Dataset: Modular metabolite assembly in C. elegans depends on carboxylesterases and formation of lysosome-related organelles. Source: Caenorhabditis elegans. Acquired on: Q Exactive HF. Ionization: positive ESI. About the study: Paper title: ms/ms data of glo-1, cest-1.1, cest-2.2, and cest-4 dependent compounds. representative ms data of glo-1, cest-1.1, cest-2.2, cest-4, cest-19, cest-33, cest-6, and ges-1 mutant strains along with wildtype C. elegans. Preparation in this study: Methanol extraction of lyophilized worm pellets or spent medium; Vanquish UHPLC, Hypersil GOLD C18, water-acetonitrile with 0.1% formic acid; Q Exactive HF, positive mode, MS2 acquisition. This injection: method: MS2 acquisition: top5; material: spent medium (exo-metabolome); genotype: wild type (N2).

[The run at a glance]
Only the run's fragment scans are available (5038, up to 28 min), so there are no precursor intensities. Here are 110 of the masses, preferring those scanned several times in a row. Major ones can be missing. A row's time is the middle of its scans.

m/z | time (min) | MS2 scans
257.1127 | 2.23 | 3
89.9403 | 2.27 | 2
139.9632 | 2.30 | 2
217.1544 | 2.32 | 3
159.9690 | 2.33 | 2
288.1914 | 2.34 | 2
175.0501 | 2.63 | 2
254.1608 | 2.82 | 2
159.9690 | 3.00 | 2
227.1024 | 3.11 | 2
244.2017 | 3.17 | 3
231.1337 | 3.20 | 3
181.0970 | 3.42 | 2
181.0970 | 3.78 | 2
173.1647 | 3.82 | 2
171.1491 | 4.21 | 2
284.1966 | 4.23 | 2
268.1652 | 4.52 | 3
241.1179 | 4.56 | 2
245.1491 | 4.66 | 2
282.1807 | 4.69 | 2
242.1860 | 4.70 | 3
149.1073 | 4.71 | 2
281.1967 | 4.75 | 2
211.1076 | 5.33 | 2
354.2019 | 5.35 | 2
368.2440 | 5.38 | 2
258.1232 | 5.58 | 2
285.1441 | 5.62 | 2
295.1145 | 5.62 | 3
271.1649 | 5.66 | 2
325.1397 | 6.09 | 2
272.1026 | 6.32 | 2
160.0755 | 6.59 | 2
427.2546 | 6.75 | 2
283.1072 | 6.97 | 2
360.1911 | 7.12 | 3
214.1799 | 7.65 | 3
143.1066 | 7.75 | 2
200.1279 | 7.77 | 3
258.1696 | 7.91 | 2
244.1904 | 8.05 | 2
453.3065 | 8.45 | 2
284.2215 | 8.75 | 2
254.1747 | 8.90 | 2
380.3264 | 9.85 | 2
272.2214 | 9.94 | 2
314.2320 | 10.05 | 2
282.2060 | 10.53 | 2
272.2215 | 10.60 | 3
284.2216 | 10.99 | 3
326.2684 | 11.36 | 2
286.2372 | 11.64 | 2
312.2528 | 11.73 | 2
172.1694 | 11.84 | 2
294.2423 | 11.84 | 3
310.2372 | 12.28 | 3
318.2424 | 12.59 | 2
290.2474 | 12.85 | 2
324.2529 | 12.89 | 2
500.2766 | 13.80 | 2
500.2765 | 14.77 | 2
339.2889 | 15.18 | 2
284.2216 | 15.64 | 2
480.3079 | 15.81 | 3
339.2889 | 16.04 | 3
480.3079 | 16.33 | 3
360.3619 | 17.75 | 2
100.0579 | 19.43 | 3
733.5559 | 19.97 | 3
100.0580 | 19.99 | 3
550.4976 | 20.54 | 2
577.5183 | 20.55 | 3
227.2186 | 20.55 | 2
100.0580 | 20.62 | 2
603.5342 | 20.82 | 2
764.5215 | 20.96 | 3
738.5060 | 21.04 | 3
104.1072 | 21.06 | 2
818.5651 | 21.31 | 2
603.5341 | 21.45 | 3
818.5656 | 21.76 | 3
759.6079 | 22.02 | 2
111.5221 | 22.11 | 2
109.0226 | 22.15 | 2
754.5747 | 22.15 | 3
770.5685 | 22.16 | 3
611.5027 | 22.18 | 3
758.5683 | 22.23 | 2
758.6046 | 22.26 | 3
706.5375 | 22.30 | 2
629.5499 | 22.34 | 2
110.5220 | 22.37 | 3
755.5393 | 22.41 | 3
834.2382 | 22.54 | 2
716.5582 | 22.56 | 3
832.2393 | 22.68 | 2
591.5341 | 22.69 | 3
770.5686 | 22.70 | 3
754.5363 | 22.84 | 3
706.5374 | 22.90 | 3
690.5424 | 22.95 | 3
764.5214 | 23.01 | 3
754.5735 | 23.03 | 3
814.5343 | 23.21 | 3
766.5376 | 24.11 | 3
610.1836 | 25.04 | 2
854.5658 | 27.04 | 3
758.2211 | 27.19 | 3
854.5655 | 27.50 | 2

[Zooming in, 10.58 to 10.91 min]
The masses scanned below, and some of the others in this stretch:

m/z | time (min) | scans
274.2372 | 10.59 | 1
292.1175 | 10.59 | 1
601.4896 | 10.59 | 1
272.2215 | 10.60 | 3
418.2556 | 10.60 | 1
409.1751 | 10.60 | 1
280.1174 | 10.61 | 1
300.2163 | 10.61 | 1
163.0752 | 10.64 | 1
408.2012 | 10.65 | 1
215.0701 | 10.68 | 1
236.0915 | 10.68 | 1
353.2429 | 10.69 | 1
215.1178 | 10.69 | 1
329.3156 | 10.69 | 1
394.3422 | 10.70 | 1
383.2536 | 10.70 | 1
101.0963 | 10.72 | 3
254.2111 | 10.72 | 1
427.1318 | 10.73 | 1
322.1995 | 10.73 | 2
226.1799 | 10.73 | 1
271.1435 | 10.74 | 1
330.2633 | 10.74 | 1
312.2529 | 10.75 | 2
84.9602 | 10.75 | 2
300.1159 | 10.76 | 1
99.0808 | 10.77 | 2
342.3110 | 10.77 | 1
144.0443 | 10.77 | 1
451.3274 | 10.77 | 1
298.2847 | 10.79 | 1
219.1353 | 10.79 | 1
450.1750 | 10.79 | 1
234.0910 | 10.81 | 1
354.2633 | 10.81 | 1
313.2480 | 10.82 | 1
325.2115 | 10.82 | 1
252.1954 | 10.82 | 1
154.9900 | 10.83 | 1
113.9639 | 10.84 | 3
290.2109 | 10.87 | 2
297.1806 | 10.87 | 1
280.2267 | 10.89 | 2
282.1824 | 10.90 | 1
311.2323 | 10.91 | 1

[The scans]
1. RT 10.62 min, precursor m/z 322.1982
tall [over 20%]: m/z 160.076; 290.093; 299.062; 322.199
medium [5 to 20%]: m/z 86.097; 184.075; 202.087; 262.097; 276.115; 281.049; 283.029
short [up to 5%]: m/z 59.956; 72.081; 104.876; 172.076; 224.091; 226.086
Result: Low-mass fragments fit 86.097 C5H12N+, 72.081 C4H10N+.

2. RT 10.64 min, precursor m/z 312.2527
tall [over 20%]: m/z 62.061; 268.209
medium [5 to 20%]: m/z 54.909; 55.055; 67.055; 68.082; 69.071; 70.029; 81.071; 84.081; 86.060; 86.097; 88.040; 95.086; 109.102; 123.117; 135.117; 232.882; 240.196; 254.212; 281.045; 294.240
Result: The ion is C18H34NO3+. Confidence 0.97.
Fragment ions:
55.055 C4H7+
62.061 C2H8NO+
67.055 C5H7+
69.071 C5H9+
70.029 C3H4NO+
81.071 C6H9+
84.081 C5H10N+
86.060 C4H8NO+
86.097 C5H12N+
88.040 C3H6NO2+
95.086 C7H11+
109.102 C8H13+
123.117 C9H15+ (loss of C9H19NO3)
135.117 C10H15+ (loss of C8H19NO3)
240.196 C14H26NO2+ (loss of C4H8O)
254.212 C15H28NO2+ (loss of C3H6O)

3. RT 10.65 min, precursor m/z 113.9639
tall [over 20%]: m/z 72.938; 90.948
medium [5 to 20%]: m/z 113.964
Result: Probably not a sample metabolite as such: iron adduct ion, FeC2H4NO+. Confidence 0.97.

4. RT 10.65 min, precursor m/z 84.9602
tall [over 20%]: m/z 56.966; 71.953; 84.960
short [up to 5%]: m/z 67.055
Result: Likely inorganic or metal-containing ion. Confidence 0.80.

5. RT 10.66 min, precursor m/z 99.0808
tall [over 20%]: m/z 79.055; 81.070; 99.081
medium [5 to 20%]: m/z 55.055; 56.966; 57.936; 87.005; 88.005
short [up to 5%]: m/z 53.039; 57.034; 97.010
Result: Ion C6H11O+, likely [M+H]+ of C6H10O; structure open. Confidence 0.79.
Fragment ions:
53.039 C4H5+ (loss of C2H6O)
55.055 C4H7+ (loss of C2H4O)
81.070 C6H9+ (loss of H2O)
99.081 C6H11O+ (precursor)

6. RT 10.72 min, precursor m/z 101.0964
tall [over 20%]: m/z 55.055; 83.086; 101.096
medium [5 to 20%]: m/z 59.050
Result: Ion C6H13O+, likely [M+H]+ of C6H12O; structure open. Confidence 0.74.
Fragment ions:
55.055 C4H7+ (loss of C2H6O)
59.050 C3H7O+ (loss of C3H6)
83.086 C6H11+ (loss of H2O)
101.096 C6H13O+ (precursor)

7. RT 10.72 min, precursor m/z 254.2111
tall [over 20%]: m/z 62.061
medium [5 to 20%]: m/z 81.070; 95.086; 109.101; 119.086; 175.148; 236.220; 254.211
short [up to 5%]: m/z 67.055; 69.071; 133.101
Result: Lipid: NAE 13:2 (C15H27NO2, [M+H]+).
Fragment ions:
62.061 C2H8NO+ (loss of C13H20O)
69.071 C5H9+ (loss of C10H19NO2)
81.070 C6H9+ (loss of C9H19NO2)
95.086 C7H11+ (loss of C8H17NO2)
109.101 C8H13+ (loss of C7H15NO2)
119.086 C9H11+
133.101 C10H13+
175.148 C13H19+
254.211 C15H28NO2+ (precursor)

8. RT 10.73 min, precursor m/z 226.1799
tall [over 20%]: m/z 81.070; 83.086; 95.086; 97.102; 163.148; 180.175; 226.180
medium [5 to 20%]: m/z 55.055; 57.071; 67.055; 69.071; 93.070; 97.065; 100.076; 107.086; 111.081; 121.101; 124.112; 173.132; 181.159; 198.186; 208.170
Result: The ion is C13H24NO2+. Confidence 1.00.
Fragment ions:
55.055 C4H7+ (loss of C9H17NO2)
57.071 C4H9+ (loss of C9H15NO2)
67.055 C5H7+ (loss of C8H17NO2)
69.071 C5H9+ (loss of C8H15NO2)
81.070 C6H9+ (loss of C7H15NO2)
83.086 C6H11+ (loss of C7H13NO2)
93.070 C7H9+ (loss of C6H15NO2)
95.086 C7H11+ (loss of C6H13NO2)
97.065 C6H9O+ (loss of C7H15NO)
97.102 C7H13+ (loss of C6H11NO2)
100.076 C5H10NO+ (loss of C8H14O)
107.086 C8H11+ (loss of C5H13NO2)
111.081 C7H11O+ (loss of C6H13NO)
121.101 C9H13+ (loss of C4H11NO2)
124.112 C8H14N+ (loss of C5H10O2)
163.148 C12H19+ (loss of CH5NO2)
173.132 C13H17+ (loss of 2 H2O + NH3)
180.175 C12H22N+ (loss of CH2O2)
181.159 C12H21O+ (loss of CH3NO)
198.186 C12H24NO+ (loss of CO)
208.170 C13H22NO+ (loss of H2O)
226.180 C13H24NO2+ (precursor)
Chance of each structure:
13-amino-13-oxotridecanoic acid, NC(=O)CCCCCCCCCCCC(=O)O as [M+H-H2O]+ (in silico) 0.09
azacyclotetradecane-2,14-dione, O=C1CCCCCCCCCCCC(=O)N1 as [M+H]+ 0.03
12-(methylamino)-12-oxododecanoic acid, CNC(=O)CCCCCCCCCCC(=O)O as [M+H-H2O]+ 0.03
something else 0.85

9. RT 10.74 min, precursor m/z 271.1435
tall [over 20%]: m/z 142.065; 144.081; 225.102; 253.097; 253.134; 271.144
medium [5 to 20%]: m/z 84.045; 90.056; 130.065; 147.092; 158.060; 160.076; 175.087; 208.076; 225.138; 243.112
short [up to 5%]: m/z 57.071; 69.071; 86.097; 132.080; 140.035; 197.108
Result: Neutral losses: H2O to 253.134, C2H4 to 243.112, C2H6O to 225.102. Low-mass fragments fit 147.092 C9H11N2+, 144.081 C10H10N+, 142.065 C10H8N+, 130.065 C9H8N+, 90.056 C3H8NO2+, 86.097 C5H12N+, 84.045 C4H6NO+, 69.071 C5H9+, 57.071 C4H9+. Possible markers: 130.065 (indole methylene), 84.045 (glutamate or glutamine fragment).

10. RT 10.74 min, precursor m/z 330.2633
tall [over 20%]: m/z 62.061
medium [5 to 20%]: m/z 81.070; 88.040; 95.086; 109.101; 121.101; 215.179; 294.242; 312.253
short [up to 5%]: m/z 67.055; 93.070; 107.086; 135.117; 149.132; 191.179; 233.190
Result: Tentatively the lipid NAE 16:1;O2 (C18H35NO4, [M+H]+). Confidence 0.57.
Fragment ions:
62.061 C2H8NO+
67.055 C5H7+
81.070 C6H9+
88.040 C3H6NO2+
95.086 C7H11+
109.101 C8H13+
121.101 C9H13+
135.117 C10H15+
215.179 C16H23+
233.190 C16H25O+

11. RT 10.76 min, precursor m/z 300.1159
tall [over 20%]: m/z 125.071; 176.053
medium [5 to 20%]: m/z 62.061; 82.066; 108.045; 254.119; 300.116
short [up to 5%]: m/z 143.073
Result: Ion formula probably C16H18N3OS+. Confidence 0.67.
Fragment ions:
62.061 C2H8NO+
82.066 C5H8N+
108.045 C6H6NO+ (loss of C10H12N2S)
125.071 C6H9N2O+ (loss of C10H9NS)
176.053 C10H10NS+ (loss of C6H8N2O)
300.116 C16H18N3OS+ (precursor)

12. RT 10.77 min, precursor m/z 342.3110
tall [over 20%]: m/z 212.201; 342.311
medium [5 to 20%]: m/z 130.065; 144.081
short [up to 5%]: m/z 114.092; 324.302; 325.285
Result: Ion C19H40N3O2+, likely [M+H]+ of C19H39N3O2; structure open. Confidence 0.71.
Fragment ions:
114.092 C6H12NO+
130.065 C9H8N+
144.081 C10H10N+
212.201 C13H26NO+ (loss of C6H14N2O)
342.311 C19H40N3O2+ (precursor)

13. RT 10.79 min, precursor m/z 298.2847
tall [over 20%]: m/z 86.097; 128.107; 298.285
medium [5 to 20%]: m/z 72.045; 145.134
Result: C17H36N3O+ fits the precursor's mass; [M+H]+ of C17H35N3O. Structure not assigned.
Fragment ions:
72.045 C3H6NO+
86.097 C5H12N+
128.107 C7H14NO+ (loss of C10H22N2)
145.134 C7H17N2O+ (loss of C10H19N)
298.285 C17H36N3O+ (precursor)

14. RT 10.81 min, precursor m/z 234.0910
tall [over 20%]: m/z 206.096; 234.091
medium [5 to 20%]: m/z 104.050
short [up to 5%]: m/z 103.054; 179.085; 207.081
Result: The ion is C16H12NO+. Confidence 0.99.
Fragment ions:
103.054 C8H7+ (loss of C8H5NO)
104.050 C7H6N+ (loss of C9H6O)
206.096 C15H12N+ (loss of CO)
207.081 C15H11O+ (loss of HCN)
234.091 C16H12NO+ (precursor)

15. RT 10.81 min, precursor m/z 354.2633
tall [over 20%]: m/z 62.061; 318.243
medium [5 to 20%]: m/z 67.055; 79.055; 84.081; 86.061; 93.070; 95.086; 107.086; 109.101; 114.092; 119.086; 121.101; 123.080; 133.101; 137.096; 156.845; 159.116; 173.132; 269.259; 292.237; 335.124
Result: Ion C20H36NO4+, likely [M+H]+ of C20H35NO4; structure open. Confidence 0.84.
Fragment ions:
62.061 C2H8NO+
67.055 C5H7+
79.055 C6H7+
84.081 C5H10N+
86.061 C4H8NO+
93.070 C7H9+
95.086 C7H11+
107.086 C8H11+
109.101 C8H13+
114.092 C6H12NO+
119.086 C9H11+
121.101 C9H13+
123.080 C8H11O+
133.101 C10H13+
137.096 C9H13O+
159.116 C12H15+
318.243 C20H32NO2+ (loss of 2 H2O)

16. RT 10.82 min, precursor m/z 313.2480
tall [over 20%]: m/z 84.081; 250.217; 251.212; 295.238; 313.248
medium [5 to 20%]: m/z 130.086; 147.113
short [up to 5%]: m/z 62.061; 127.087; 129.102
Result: The ion is C17H33N2O3+. Confidence 0.97. Likely class: Carboxylic acids and derivatives.
Fragment ions:
62.061 C2H8NO+
84.081 C5H10N+
129.102 C6H13N2O+ (loss of C11H20O2)
130.086 C6H12NO2+ (loss of C11H21NO)
147.113 C6H15N2O2+ (loss of C11H18O)
250.217 C16H28NO+ (loss of CH5NO2)
251.212 C15H27N2O+ (loss of C2H6O2)
295.238 C17H31N2O2+ (loss of H2O)
313.248 C17H33N2O3+ (precursor)

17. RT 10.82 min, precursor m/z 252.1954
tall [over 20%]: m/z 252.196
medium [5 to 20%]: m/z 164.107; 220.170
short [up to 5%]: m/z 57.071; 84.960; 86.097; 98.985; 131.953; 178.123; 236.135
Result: The ion is C15H26NO2+. Confidence 1.00.
Fragment ions:
57.071 C4H9+ (loss of C11H17NO2)
86.097 C5H12N+ (loss of C10H14O2)
164.107 C10H14NO+ (loss of C5H12O)
178.123 C11H16NO+ (loss of C4H10O)
220.170 C14H22NO+ (loss of CH4O)
252.196 C15H26NO2+ (precursor)

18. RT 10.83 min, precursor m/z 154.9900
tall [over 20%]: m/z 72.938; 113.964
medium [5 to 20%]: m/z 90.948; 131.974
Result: Likely inorganic or metal-containing ion. Confidence 0.80.

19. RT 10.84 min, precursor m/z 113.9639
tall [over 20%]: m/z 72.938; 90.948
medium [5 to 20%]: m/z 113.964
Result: Probably not a sample metabolite as such: iron adduct ion, FeC2H4NO+. Confidence 0.97.

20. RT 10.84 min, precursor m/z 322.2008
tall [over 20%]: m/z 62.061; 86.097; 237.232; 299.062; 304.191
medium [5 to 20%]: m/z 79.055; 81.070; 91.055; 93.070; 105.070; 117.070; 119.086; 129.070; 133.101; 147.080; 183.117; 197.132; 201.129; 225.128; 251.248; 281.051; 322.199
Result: Neutral losses: H2O to 304.191. Low-mass fragments fit 133.101 C10H13+, 129.070 C10H9+, 119.086 C9H11+, 117.070 C9H9+, 105.070 C8H9+, 93.070 C7H9+, 91.055 C7H7+, 86.097 C5H12N+, 81.070 C6H9+, 79.055 C6H7+, 62.061 C2H8NO+. Possible markers: 86.097 (leucine or isoleucine immonium).

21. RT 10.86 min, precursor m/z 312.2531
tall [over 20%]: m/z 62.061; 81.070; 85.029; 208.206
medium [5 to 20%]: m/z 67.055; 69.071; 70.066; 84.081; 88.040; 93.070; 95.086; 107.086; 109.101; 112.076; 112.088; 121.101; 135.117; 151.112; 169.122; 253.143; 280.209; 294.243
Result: Appears at about the same time as scan 10, and the two masses fit one molecule, C18H35NO4, as [M+H]+ there and [M+H-H2O]+ here. Without that clue: Tentatively the lipid NAE 16:2;O (C18H33NO3, [M+H]+). Confidence 0.56.
Fragment ions:
62.061 C2H8NO+
67.055 C5H7+
69.071 C5H9+
70.066 C4H8N+
81.070 C6H9+
84.081 C5H10N+
85.029 C4H5O2+
88.040 C3H6NO2+
93.070 C7H9+
95.086 C7H11+
107.086 C8H11+
109.101 C8H13+
112.076 C6H10NO+
121.101 C9H13+ (loss of C9H21NO3)
135.117 C10H15+ (loss of C8H19NO3)
151.112 C10H15O+ (loss of C8H19NO2)
169.122 C10H17O2+ (loss of C8H17NO)
208.206 C14H26N+ (loss of C4H8O3)
294.243 C18H32NO2+ (loss of H2O)

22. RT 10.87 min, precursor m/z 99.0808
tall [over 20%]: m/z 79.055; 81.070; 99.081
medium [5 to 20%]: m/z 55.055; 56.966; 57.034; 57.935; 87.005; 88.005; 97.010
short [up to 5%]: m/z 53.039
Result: Ion C6H11O+, likely [M+H]+ of C6H10O; structure open. Confidence 0.79.
Fragment ions:
55.055 C4H7+ (loss of C2H4O)
57.034 C3H5O+ (loss of C3H6)
81.070 C6H9+ (loss of H2O)
99.081 C6H11O+ (precursor)
Chance of each structure for C6H10O [M+H]+:
Cyclohexanone, O=C1CCCCC1 0.10
something else 0.90

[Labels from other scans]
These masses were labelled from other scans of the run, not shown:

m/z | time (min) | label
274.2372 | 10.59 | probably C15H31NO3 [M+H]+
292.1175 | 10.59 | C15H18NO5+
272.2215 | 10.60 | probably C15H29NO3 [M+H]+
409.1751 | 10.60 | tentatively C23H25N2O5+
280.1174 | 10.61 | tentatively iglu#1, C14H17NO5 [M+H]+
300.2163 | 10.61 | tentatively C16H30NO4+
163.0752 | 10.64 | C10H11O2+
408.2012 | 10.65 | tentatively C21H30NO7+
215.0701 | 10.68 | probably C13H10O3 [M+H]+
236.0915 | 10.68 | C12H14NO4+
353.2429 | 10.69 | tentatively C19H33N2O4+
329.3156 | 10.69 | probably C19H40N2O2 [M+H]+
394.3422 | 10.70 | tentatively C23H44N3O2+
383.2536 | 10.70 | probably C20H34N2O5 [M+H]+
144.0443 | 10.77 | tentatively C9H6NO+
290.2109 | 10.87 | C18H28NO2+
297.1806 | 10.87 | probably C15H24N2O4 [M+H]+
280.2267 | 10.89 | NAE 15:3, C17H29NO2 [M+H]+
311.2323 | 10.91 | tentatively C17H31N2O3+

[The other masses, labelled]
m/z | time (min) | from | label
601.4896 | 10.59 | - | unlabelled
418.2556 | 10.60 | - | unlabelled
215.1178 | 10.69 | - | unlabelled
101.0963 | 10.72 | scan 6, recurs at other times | probably C6H12O [M+H]+ (perhaps background, or a peak's tail)
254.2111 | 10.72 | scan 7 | NAE 13:2, C15H27NO2 [M+H]+
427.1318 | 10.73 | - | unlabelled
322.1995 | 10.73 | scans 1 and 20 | unlabelled
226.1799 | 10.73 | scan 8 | C13H24NO2+
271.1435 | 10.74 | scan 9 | unlabelled
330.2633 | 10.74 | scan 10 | tentatively NAE 16:1;O2, C18H35NO4 [M+H]+
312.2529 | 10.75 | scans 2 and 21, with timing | tentatively NAE 16:2;O, C18H33NO3 [M+H]+, though it may just be [M+H-H2O]+ of the molecule that gives 330.2633 (tentatively NAE 16:1;O2)
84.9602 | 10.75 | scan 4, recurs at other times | probably an inorganic or metal-containing ion (perhaps background, or a peak's tail)
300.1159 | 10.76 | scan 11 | tentatively C16H18N3OS+
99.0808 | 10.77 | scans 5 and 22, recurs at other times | probably C6H10O [M+H]+ (perhaps background, or a peak's tail)
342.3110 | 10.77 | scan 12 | probably C19H39N3O2 [M+H]+
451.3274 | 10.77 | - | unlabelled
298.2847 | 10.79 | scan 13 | probably C17H35N3O [M+H]+
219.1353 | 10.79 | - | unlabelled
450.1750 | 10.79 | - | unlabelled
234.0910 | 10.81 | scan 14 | C16H12NO+
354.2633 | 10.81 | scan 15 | probably C20H35NO4 [M+H]+
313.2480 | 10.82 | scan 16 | C17H33N2O3+
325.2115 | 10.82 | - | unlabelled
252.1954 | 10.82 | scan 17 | C15H26NO2+
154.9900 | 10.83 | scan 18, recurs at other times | probably an inorganic or metal-containing ion (perhaps background, or a peak's tail)
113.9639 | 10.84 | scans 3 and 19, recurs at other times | probably an iron adduct ion (perhaps background, or a peak's tail)
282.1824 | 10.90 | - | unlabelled